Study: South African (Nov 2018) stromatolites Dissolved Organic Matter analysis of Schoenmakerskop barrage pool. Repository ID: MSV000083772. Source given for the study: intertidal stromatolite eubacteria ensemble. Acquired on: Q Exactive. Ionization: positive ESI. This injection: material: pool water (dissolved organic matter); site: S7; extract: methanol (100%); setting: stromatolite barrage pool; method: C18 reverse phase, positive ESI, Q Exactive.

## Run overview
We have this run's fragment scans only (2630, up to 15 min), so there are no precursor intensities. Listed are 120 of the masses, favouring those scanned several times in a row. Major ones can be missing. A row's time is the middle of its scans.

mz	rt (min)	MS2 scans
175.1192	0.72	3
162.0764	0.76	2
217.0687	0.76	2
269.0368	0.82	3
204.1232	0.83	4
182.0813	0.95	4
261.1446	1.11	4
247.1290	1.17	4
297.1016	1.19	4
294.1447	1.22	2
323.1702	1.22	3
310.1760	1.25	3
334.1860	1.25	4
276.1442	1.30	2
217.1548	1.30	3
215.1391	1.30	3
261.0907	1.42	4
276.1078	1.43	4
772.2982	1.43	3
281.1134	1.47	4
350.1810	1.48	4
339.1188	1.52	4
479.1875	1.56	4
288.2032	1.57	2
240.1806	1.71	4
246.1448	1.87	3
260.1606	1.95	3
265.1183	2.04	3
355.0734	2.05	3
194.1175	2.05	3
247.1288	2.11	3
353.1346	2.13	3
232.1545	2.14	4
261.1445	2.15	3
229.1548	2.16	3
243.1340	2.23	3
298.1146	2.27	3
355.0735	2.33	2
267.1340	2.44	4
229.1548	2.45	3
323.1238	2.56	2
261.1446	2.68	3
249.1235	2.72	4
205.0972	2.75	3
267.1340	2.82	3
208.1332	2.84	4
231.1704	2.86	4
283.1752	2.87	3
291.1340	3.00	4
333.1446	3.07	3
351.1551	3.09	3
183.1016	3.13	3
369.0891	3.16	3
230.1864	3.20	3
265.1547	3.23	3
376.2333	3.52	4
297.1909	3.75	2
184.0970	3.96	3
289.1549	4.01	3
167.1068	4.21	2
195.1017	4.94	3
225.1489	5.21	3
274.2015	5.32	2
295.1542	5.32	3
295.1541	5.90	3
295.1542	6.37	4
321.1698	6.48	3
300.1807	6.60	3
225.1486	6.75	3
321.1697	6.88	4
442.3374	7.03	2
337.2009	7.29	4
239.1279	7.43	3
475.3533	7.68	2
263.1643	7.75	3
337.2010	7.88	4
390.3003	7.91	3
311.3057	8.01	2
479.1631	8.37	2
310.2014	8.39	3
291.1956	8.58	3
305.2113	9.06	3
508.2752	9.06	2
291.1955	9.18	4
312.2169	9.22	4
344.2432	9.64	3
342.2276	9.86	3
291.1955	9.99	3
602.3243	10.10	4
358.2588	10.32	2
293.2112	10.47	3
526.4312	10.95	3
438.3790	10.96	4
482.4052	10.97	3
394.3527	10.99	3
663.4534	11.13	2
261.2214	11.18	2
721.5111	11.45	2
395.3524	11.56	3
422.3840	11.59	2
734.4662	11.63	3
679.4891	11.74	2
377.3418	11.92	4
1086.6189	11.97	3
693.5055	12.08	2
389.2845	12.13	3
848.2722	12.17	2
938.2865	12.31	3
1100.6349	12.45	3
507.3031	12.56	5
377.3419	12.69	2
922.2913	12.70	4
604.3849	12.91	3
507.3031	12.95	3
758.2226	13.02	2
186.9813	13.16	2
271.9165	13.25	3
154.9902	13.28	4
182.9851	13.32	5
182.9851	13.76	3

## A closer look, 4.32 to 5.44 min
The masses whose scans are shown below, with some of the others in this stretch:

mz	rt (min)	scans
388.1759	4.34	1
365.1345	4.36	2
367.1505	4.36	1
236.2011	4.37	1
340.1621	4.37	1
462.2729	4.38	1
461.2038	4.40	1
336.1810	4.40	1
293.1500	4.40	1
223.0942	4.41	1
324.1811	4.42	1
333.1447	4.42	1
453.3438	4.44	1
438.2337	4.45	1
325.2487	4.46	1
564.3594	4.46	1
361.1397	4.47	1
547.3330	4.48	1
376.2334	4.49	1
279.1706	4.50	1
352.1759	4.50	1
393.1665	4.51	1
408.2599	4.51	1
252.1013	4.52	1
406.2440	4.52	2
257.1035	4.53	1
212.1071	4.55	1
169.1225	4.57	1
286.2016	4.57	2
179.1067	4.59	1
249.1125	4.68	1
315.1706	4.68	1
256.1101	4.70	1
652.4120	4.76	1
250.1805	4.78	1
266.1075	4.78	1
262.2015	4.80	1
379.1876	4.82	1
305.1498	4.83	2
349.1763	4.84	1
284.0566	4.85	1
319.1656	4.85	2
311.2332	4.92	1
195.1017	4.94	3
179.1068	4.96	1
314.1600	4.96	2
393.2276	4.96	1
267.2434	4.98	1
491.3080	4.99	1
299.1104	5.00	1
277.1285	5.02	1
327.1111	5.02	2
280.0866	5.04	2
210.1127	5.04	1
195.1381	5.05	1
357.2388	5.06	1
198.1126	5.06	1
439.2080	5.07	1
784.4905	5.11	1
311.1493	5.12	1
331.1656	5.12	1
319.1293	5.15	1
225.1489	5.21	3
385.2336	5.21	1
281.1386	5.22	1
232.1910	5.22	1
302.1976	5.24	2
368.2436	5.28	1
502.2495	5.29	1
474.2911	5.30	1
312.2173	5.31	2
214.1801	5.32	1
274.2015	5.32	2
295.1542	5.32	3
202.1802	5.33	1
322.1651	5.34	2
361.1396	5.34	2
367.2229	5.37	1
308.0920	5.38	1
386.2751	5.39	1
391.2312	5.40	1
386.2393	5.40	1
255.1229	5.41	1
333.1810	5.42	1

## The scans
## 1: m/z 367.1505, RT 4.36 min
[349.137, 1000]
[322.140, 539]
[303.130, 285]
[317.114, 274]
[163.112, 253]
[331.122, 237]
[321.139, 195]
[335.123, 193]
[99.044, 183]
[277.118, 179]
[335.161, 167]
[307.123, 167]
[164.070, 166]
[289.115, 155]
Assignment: Losses from the precursor: C8H13NO5 to 164.070. Low-mass fragments fit 163.112 C11H15O+, 99.044 C5H7O2+.

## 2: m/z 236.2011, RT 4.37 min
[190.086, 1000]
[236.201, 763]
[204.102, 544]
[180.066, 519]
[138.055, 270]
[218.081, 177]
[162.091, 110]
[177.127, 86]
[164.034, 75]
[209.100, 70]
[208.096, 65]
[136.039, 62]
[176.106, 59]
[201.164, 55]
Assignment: Tentative composition C15H26NO+. Some main peaks are unassigned, so the spectrum may be mixed.

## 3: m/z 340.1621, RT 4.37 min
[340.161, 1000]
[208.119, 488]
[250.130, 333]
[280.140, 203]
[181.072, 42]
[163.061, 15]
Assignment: Losses from the precursor: C2H4O2 to 280.140, C5H8O4 to 208.119.

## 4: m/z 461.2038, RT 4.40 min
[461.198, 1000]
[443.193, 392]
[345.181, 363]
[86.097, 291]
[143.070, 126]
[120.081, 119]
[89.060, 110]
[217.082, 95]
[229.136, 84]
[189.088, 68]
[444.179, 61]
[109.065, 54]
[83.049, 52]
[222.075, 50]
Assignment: Formula candidates: C22H29N4O7+ 0.54. The first would be C22H28N4O7 as [M+H]+. Assuming C22H29N4O7+: peaks explained: 443.193 C22H27N4O6+, 345.181 C19H25N2O4+, 222.075 C11H12NO4+, 217.082 C8H13N2O5+, 143.070 C7H11O3+, 120.081 C8H10N+, 109.065 C7H9O+, 89.060 C4H9O2+, 86.097 C5H12N+, 83.049 C5H7O+. Losses from the precursor: H2O to 443.193.

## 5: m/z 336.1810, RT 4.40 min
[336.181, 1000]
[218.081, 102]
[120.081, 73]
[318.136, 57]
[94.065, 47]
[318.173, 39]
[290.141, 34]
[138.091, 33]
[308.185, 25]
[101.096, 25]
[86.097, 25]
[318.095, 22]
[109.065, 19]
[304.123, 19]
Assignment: [M+H]+ of C18H25NO5; probably Senecionine, CC=C1CC(C)C(C)(O)C(=O)OCC2=CCN3CCC(OC1=O)C23 or a near isomer.
Ranked candidates for C18H25NO5 [M+H]+:
- Senecionine, CC=C1CC(C)C(C)(O)C(=O)OCC2=CCN3CCC(OC1=O)C23: 0.31
- CC1=CC(=O)OC2CCC3CC=C(COC(=O)C(C)(O)C(C)C1)N32: 0.06
- something else: 0.63
Peak assignments:
- 336.181 C18H26NO5+ precursor
- 308.185 C17H26NO4+
- 218.081 C12H12NO3+
- 138.091 C8H12NO+
- 120.081 C8H10N+
- 109.065 C7H9O+
- 101.096 C6H13O+
- 94.065 C6H8N+
- 86.097 C5H12N+

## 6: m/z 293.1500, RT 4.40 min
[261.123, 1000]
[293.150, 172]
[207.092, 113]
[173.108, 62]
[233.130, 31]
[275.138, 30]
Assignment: C15H21N2O4+; most likely C15H20N2O4 as [M+H]+. No structure assigned.
Peak assignments:
- 293.150 C15H21N2O4+ precursor
- 261.123 C14H17N2O3+
- 207.092 C14H11N2+
- 173.108 C11H13N2+

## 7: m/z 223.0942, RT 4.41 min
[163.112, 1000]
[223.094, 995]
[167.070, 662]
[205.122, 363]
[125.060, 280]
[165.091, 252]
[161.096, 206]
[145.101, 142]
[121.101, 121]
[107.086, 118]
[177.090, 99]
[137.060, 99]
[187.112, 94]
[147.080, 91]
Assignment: C10H16NaO4+; most likely C10H16O4 as [M+Na]+. No structure assigned.

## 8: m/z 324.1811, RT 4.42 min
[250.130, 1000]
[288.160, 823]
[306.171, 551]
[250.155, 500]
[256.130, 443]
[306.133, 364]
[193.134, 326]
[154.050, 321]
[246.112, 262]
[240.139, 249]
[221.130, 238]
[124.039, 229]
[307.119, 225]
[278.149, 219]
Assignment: C17H26NO5+; most likely C17H25NO5 as [M+H]+. No structure assigned.
Peak assignments:
- 288.160 C17H22NO3+
- 256.130 C13H20O5+•
- 250.155 C15H22O3+•
- 246.112 C14H16NO3+
- 240.139 C16H18NO+
- 154.050 C7H8NO3+
- 124.039 C6H6NO2+

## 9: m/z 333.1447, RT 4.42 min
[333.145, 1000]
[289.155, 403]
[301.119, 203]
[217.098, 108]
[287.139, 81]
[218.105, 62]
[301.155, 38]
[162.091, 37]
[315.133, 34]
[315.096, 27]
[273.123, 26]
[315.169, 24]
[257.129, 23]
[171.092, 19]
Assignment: Tentative composition C17H21N2O5+.
Peak assignments:
- 333.145 C17H21N2O5+ precursor
- 301.119 C16H17N2O4+
- 289.155 C16H21N2O3+
- 287.139 C16H19N2O3+
- 273.123 C15H17N2O3+
- 257.129 C15H17N2O2+
- 218.105 C12H14N2O2+•
- 217.098 C12H13N2O2+
- 171.092 C11H11N2+
- 162.091 C10H12NO+

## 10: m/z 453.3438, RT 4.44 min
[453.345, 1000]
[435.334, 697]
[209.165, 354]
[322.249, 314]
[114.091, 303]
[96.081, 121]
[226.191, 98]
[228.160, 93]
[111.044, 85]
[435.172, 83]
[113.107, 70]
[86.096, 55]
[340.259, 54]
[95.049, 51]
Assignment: The ion is C24H45N4O4+. Class: Lactams.
Peak assignments:
- 453.345 C24H45N4O4+ precursor
- 340.259 C18H34N3O3+
- 322.249 C18H32N3O2+
- 228.160 C12H22NO3+
- 226.191 C12H24N3O+
- 209.165 C12H21N2O+
- 114.091 C6H12NO+
- 113.107 C6H13N2+
- 111.044 C6H7O2+
- 96.081 C6H10N+
- 95.049 C6H7O+
- 86.096 C5H12N+

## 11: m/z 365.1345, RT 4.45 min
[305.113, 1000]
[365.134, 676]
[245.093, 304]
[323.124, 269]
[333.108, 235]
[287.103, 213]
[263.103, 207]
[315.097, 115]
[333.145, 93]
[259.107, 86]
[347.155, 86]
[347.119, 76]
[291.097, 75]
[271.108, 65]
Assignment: C17H21N2O7+; most likely C17H20N2O7 as [M+H]+. No structure assigned.
Peak assignments:
- 365.134 C17H21N2O7+ precursor
- 333.108 C16H17N2O6+
- 323.124 C15H19N2O6+
- 315.097 C16H15N2O5+
- 305.113 C15H17N2O5+
- 291.097 C14H15N2O5+
- 287.103 C15H15N2O4+
- 271.108 C15H15N2O3+
- 263.103 C13H15N2O4+
- 259.107 C14H15N2O3+
- 245.093 C13H13N2O3+

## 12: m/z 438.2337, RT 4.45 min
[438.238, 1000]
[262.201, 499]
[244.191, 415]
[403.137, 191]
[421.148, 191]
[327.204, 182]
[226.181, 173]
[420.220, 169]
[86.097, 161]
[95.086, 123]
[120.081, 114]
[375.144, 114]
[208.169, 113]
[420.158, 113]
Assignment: Losses from the precursor: C6H8O6 to 262.201. Low-mass fragments fit 120.081 C8H10N+, 95.086 C7H11+, 86.097 C5H12N+.

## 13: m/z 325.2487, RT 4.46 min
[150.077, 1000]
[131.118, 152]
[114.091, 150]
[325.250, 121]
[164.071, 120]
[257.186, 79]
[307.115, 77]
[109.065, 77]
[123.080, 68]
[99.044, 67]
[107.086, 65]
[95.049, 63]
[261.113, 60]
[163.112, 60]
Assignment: Tentative composition C18H33N2O3+.

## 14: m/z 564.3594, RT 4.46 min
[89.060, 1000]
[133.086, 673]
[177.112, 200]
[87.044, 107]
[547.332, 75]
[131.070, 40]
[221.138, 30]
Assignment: Level 2: dodecaethylene glycol | C24H50O13 | [M+NH4]+ | OCCOCCOCCOCCOCCOCCOCCOCCOCCOCCOCCOCCO.
Peak assignments:
- 547.332 C24H51O13+
- 221.138 C10H21O5+
- 177.112 C8H17O4+
- 131.070 C6H11O3+
- 89.060 C4H9O2+
- 87.044 C4H7O2+

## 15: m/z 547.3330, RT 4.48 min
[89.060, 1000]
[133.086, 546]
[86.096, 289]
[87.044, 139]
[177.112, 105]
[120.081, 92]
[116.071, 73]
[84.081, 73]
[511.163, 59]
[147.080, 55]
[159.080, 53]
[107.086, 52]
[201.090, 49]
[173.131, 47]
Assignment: Appears at about the same time as scan 14, and the two masses fit one molecule, C24H50O13, as [M+NH4]+ there and [M+H]+ here. From this scan alone: Low-mass fragments fit 120.081 C8H10N+, 116.071 C5H10NO2+, 107.086 C8H11+, 89.060 C4H9O2+, 87.044 C4H7O2+, 86.096 C5H12N+, 84.081 C5H10N+.

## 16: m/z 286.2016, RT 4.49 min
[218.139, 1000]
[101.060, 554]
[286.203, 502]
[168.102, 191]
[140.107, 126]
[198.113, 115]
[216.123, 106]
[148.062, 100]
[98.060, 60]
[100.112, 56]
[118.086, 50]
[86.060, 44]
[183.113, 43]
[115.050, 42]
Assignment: Formula candidates: C15H28NO4+ 0.69. Assuming C15H28NO4+: fragment formulas: 218.139 C10H20NO4+, 216.123 C10H18NO4+, 198.113 C10H16NO3+, 168.102 C9H14NO2+, 140.107 C8H14NO+, 118.086 C5H12NO2+, 101.060 C5H9O2+, 100.112 C6H14N+, 98.060 C5H8NO+, 86.060 C4H8NO+. Losses from the precursor: C5H8 to 218.139.

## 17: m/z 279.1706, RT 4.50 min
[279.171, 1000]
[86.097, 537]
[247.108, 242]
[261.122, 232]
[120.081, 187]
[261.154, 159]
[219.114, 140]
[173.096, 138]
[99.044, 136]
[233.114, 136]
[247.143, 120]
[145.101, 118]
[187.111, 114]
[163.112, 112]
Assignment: C15H23N2O3+; most likely C15H22N2O3 as [M+H]+. No structure assigned. This scan alone may not settle the call.
Peak assignments:
- 279.171 C15H23N2O3+ precursor
- 219.114 C12H15N2O2+
- 187.111 C13H15O+
- 173.096 C12H13O+
- 163.112 C11H15O+
- 120.081 C8H10N+
- 99.044 C5H7O2+
- 86.097 C5H12N+

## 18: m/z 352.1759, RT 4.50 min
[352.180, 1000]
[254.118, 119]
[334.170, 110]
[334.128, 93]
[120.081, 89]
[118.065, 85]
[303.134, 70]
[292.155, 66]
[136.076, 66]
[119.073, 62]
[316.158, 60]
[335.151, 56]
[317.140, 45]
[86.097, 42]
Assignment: Losses from the precursor: H2O + NH3 to 317.140, C2H4O2 to 292.155. Low-mass fragments fit 136.076 C8H10NO+, 120.081 C8H10N+, 118.065 C8H8N+, 86.097 C5H12N+.

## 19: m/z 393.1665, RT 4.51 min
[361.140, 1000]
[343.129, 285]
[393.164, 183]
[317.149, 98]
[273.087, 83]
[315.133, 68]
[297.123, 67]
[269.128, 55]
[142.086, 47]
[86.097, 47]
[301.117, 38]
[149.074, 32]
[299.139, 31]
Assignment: Formula candidates: C19H25N2O7+ 0.50. Losses from the precursor: CH4O to 361.140.

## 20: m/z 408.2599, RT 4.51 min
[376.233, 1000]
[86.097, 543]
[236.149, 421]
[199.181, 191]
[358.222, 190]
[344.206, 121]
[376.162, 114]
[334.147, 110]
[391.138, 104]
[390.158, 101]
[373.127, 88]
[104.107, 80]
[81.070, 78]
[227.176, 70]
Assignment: Tentative composition C19H38NO8+.
Peak assignments:
- 376.233 C18H34NO7+
- 358.222 C18H32NO6+
- 344.206 C17H30NO6+
- 236.149 C10H22NO5+
- 104.107 C5H14NO+
- 86.097 C5H12N+
- 81.070 C6H9+

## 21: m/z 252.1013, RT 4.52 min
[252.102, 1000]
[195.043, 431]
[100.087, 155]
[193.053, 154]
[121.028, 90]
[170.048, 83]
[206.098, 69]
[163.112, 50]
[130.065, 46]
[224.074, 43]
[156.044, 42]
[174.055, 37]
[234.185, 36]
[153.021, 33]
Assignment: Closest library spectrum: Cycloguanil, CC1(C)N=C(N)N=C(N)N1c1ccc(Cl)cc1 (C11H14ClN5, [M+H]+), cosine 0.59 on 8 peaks; too weak to name it. Formula candidates: C8H18N3O4S+ 0.61; C11H15ClN5+ 0.29. The first would be C8H17N3O4S as [M+H]+. Assuming C8H18N3O4S+: assigned ions: 195.043 C5H11N2O4S+, 193.053 C7H13O4S+, 170.048 C4H12NO4S+, 153.021 C4H9O4S+, 121.028 C7H5O2+, 100.087 C4H10N3+.

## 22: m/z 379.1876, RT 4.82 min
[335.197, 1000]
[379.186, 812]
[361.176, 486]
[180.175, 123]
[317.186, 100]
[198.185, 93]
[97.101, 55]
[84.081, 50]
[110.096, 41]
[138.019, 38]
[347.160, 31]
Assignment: Tentative composition C19H27N2O6+.
Peak assignments:
- 379.186 C19H27N2O6+ precursor
- 361.176 C19H25N2O5+
- 335.197 C18H27N2O4+
- 317.186 C18H25N2O3+
- 180.175 C12H22N+
- 110.096 C7H12N+
- 97.101 C7H13+
- 84.081 C5H10N+

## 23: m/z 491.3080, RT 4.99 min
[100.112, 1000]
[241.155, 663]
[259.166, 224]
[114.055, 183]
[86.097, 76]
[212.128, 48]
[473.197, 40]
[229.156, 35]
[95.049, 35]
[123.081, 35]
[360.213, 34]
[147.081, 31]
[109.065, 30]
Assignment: Formula candidates: C22H43N4O8+ 0.14. Low-mass fragments fit 114.055 C5H8NO2+, 100.112 C6H14N+, 86.097 C5H12N+.

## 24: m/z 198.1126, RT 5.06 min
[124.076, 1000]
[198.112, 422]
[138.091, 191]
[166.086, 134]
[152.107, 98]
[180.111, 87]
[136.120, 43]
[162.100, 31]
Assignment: C10H16NO3+; most likely C10H15NO3 as [M+H]+. No structure assigned.
Peak assignments:
- 198.112 C10H16NO3+ precursor
- 166.086 C9H12NO2+
- 152.107 C9H14NO+
- 138.091 C8H12NO+
- 124.076 C7H10NO+

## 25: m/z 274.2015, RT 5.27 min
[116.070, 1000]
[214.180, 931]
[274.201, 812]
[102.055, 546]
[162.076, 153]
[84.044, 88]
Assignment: The ion is C14H28NO4+.
Peak assignments:
- 274.201 C14H28NO4+ precursor
- 214.180 C12H24NO2+
- 162.076 C6H12NO4+
- 116.070 C5H10NO2+
- 102.055 C4H8NO2+
- 84.044 C4H6NO+

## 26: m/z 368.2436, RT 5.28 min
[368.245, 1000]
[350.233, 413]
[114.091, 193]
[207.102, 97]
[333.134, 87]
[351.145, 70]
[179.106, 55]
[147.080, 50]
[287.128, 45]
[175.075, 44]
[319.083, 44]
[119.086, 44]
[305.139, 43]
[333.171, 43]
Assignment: Tentative composition C20H34NO5+.
Peak assignments:
- 368.245 C20H34NO5+ precursor
- 350.233 C20H32NO4+
- 207.102 C12H15O3+
- 179.106 C11H15O2+
- 175.075 C11H11O2+
- 147.080 C10H11O+
- 119.086 C9H11+
- 114.091 C6H12NO+

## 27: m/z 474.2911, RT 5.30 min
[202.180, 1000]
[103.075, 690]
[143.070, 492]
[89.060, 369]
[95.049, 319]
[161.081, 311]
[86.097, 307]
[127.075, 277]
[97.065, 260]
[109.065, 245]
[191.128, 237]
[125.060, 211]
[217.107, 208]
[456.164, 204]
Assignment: The ion is C20H44NO11+.
Peak assignments:
- 217.107 C10H17O5+
- 202.180 C11H24NO2+
- 191.128 C9H19O4+
- 161.081 C7H13O4+
- 143.070 C7H11O3+
- 127.075 C7H11O2+
- 125.060 C7H9O2+
- 109.065 C7H9O+
- 103.075 C5H11O2+
- 97.065 C6H9O+
- 95.049 C6H7O+
- 89.060 C4H9O2+

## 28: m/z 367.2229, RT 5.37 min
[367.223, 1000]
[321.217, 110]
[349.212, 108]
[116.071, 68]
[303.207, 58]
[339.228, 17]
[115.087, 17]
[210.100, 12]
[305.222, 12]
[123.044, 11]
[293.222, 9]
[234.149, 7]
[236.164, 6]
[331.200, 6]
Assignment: The ion is C19H31N2O5+.
Peak assignments:
- 367.223 C19H31N2O5+ precursor
- 349.212 C19H29N2O4+
- 339.228 C18H31N2O4+
- 321.217 C18H29N2O3+
- 305.222 C18H29N2O2+
- 303.207 C18H27N2O2+
- 293.222 C17H29N2O2+
- 236.164 C14H22NO2+
- 234.149 C14H20NO2+
- 210.100 C10H14N2O3+•
- 123.044 C7H7O2+
- 116.071 C5H10NO2+
- 115.087 C5H11N2O+

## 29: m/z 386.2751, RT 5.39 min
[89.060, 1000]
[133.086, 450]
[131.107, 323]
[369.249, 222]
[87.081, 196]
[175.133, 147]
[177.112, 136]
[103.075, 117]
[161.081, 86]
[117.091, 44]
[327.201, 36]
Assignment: [M+NH4]+ of C17H36O8; best candidate, uncertain: CCCOCCOCCOCCOCCOCCOCCOCCO.
Ranked candidates for C17H36O8 [M+NH4]+:
- CCCOCCOCCOCCOCCOCCOCCOCCO: 0.63
- CC(C)OCCOCCOCCOCCOCCOCCOCCO: 0.06
- something else: 0.31
Peak assignments:
- 369.249 C17H37O8+
- 177.112 C8H17O4+
- 175.133 C9H19O3+
- 161.081 C7H13O4+
- 131.107 C7H15O2+
- 117.091 C6H13O2+
- 103.075 C5H11O2+
- 89.060 C4H9O2+
- 87.081 C5H11O+

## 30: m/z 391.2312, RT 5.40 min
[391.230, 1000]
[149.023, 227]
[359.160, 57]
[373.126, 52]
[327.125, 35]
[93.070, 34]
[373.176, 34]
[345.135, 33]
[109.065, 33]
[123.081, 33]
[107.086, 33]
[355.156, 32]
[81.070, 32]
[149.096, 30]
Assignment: Appears at about the same time as scan 29, and the two masses fit one molecule, C17H36O8, as [M+NH4]+ there and [M+Na]+ here. The ion is then C17H36NaO8+.

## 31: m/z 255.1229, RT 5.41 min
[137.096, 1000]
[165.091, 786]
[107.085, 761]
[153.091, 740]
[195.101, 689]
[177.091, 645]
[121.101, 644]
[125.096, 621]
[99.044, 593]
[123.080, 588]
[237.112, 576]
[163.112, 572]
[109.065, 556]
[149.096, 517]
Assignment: C13H19O5+; most likely C13H18O5 as [M+H]+. No structure assigned. This scan alone may not settle the call.
Peak assignments:
- 237.112 C13H17O4+
- 195.101 C11H15O3+
- 177.091 C11H13O2+
- 165.091 C10H13O2+
- 163.112 C11H15O+
- 153.091 C9H13O2+
- 149.096 C10H13O+
- 137.096 C9H13O+
- 125.096 C8H13O+
- 109.065 C7H9O+
- 107.085 C8H11+
- 99.044 C5H7O2+

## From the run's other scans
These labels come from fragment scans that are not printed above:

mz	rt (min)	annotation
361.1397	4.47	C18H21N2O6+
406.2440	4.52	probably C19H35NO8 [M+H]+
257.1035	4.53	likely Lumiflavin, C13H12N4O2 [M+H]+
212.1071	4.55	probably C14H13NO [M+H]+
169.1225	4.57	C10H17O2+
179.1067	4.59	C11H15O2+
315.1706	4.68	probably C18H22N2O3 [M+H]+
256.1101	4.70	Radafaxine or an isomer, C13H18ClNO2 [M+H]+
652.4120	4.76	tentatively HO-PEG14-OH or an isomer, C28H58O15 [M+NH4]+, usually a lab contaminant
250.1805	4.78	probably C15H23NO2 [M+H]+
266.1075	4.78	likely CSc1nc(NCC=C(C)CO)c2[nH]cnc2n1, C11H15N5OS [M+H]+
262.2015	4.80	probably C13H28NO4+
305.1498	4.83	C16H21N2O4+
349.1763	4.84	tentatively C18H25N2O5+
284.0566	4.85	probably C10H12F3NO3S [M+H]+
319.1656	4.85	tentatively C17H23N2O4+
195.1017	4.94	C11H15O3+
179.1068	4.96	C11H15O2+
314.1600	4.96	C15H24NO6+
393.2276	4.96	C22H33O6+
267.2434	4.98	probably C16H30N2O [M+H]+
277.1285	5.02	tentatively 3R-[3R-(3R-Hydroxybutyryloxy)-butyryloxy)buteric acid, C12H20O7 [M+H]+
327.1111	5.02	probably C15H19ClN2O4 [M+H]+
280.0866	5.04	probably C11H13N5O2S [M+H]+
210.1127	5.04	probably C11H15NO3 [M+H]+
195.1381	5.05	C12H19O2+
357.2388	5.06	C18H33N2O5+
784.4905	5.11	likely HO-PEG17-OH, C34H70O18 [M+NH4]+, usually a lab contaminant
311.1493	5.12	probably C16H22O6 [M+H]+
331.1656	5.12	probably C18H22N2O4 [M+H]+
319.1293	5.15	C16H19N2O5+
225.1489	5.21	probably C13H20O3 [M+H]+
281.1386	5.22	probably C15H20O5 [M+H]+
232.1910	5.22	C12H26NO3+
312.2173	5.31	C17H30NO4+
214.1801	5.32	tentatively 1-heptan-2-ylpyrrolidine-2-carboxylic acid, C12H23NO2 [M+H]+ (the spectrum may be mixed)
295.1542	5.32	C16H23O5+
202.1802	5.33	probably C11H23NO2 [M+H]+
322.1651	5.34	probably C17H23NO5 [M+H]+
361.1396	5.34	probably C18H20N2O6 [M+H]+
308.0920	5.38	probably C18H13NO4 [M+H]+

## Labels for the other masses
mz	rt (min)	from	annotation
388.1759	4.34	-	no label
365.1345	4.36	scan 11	probably C17H20N2O7 [M+H]+
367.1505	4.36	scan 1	no label
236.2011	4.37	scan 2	tentatively C15H26NO+ (the spectrum may be mixed)
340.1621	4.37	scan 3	no label
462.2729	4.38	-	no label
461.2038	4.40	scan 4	no label
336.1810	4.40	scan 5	likely Senecionine or an isomer, C18H25NO5 [M+H]+
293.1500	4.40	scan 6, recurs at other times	probably C15H20N2O4 [M+H]+ (perhaps background, or a peak's tail)
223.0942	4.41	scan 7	probably C10H16O4 [M+Na]+
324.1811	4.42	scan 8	probably C17H25NO5 [M+H]+
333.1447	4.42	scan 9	tentatively C17H21N2O5+
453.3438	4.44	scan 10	C24H45N4O4+
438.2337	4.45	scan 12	no label
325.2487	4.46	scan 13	tentatively C18H33N2O3+
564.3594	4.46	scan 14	putatively dodecaethylene glycol, C24H50O13 [M+NH4]+, usually a lab contaminant
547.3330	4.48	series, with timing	probably [M+H]+ of the molecule that gives 564.3594 (putatively dodecaethylene glycol), usually a lab contaminant
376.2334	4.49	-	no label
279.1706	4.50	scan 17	probably C15H22N2O3 [M+H]+
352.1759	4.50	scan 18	no label
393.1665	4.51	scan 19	no label
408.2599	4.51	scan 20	tentatively C19H38NO8+
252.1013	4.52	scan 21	no label
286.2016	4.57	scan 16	no label
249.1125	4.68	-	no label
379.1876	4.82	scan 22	tentatively C19H27N2O6+
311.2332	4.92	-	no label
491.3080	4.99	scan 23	no label
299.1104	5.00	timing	probably [M+Na]+ of the molecule that gives 277.1285 (C12H20O7)
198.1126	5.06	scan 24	probably C10H15NO3 [M+H]+
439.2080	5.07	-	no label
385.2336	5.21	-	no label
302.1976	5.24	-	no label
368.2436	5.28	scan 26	tentatively C20H34NO5+
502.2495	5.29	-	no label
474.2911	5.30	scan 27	C20H44NO11+
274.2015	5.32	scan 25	C14H28NO4+
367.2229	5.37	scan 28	C19H31N2O5+
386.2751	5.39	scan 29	tentatively CCCOCCOCCOCCOCCOCCOCCOCCO, C17H36O8 [M+NH4]+, usually a lab contaminant
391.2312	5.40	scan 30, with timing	probably [M+Na]+ of the molecule that gives 386.2751 (tentatively CCCOCCOCCOCCOCCOCCOCCOCCO), usually a lab contaminant
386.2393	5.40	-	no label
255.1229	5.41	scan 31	probably C13H18O5 [M+H]+
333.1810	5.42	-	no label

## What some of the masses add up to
- At 4.46 min, 2 masses probably come from one molecule, putatively dodecaethylene glycol (C24H50O13), usually a lab contaminant: 564.3594 [M+NH4]+ and 547.3330 [M+H]+.
- At 5.02 min, 2 masses probably come from one molecule, tentatively 3R-[3R-(3R-Hydroxybutyryloxy)-butyryloxy)buteric acid (C12H20O7): 277.1285 [M+H]+ and 299.1104 [M+Na]+.
- At 5.39 min, 2 masses probably come from one molecule, tentatively CCCOCCOCCOCCOCCOCCOCCOCCO (C17H36O8), usually a lab contaminant: 386.2751 [M+NH4]+ and 391.2312 [M+Na]+.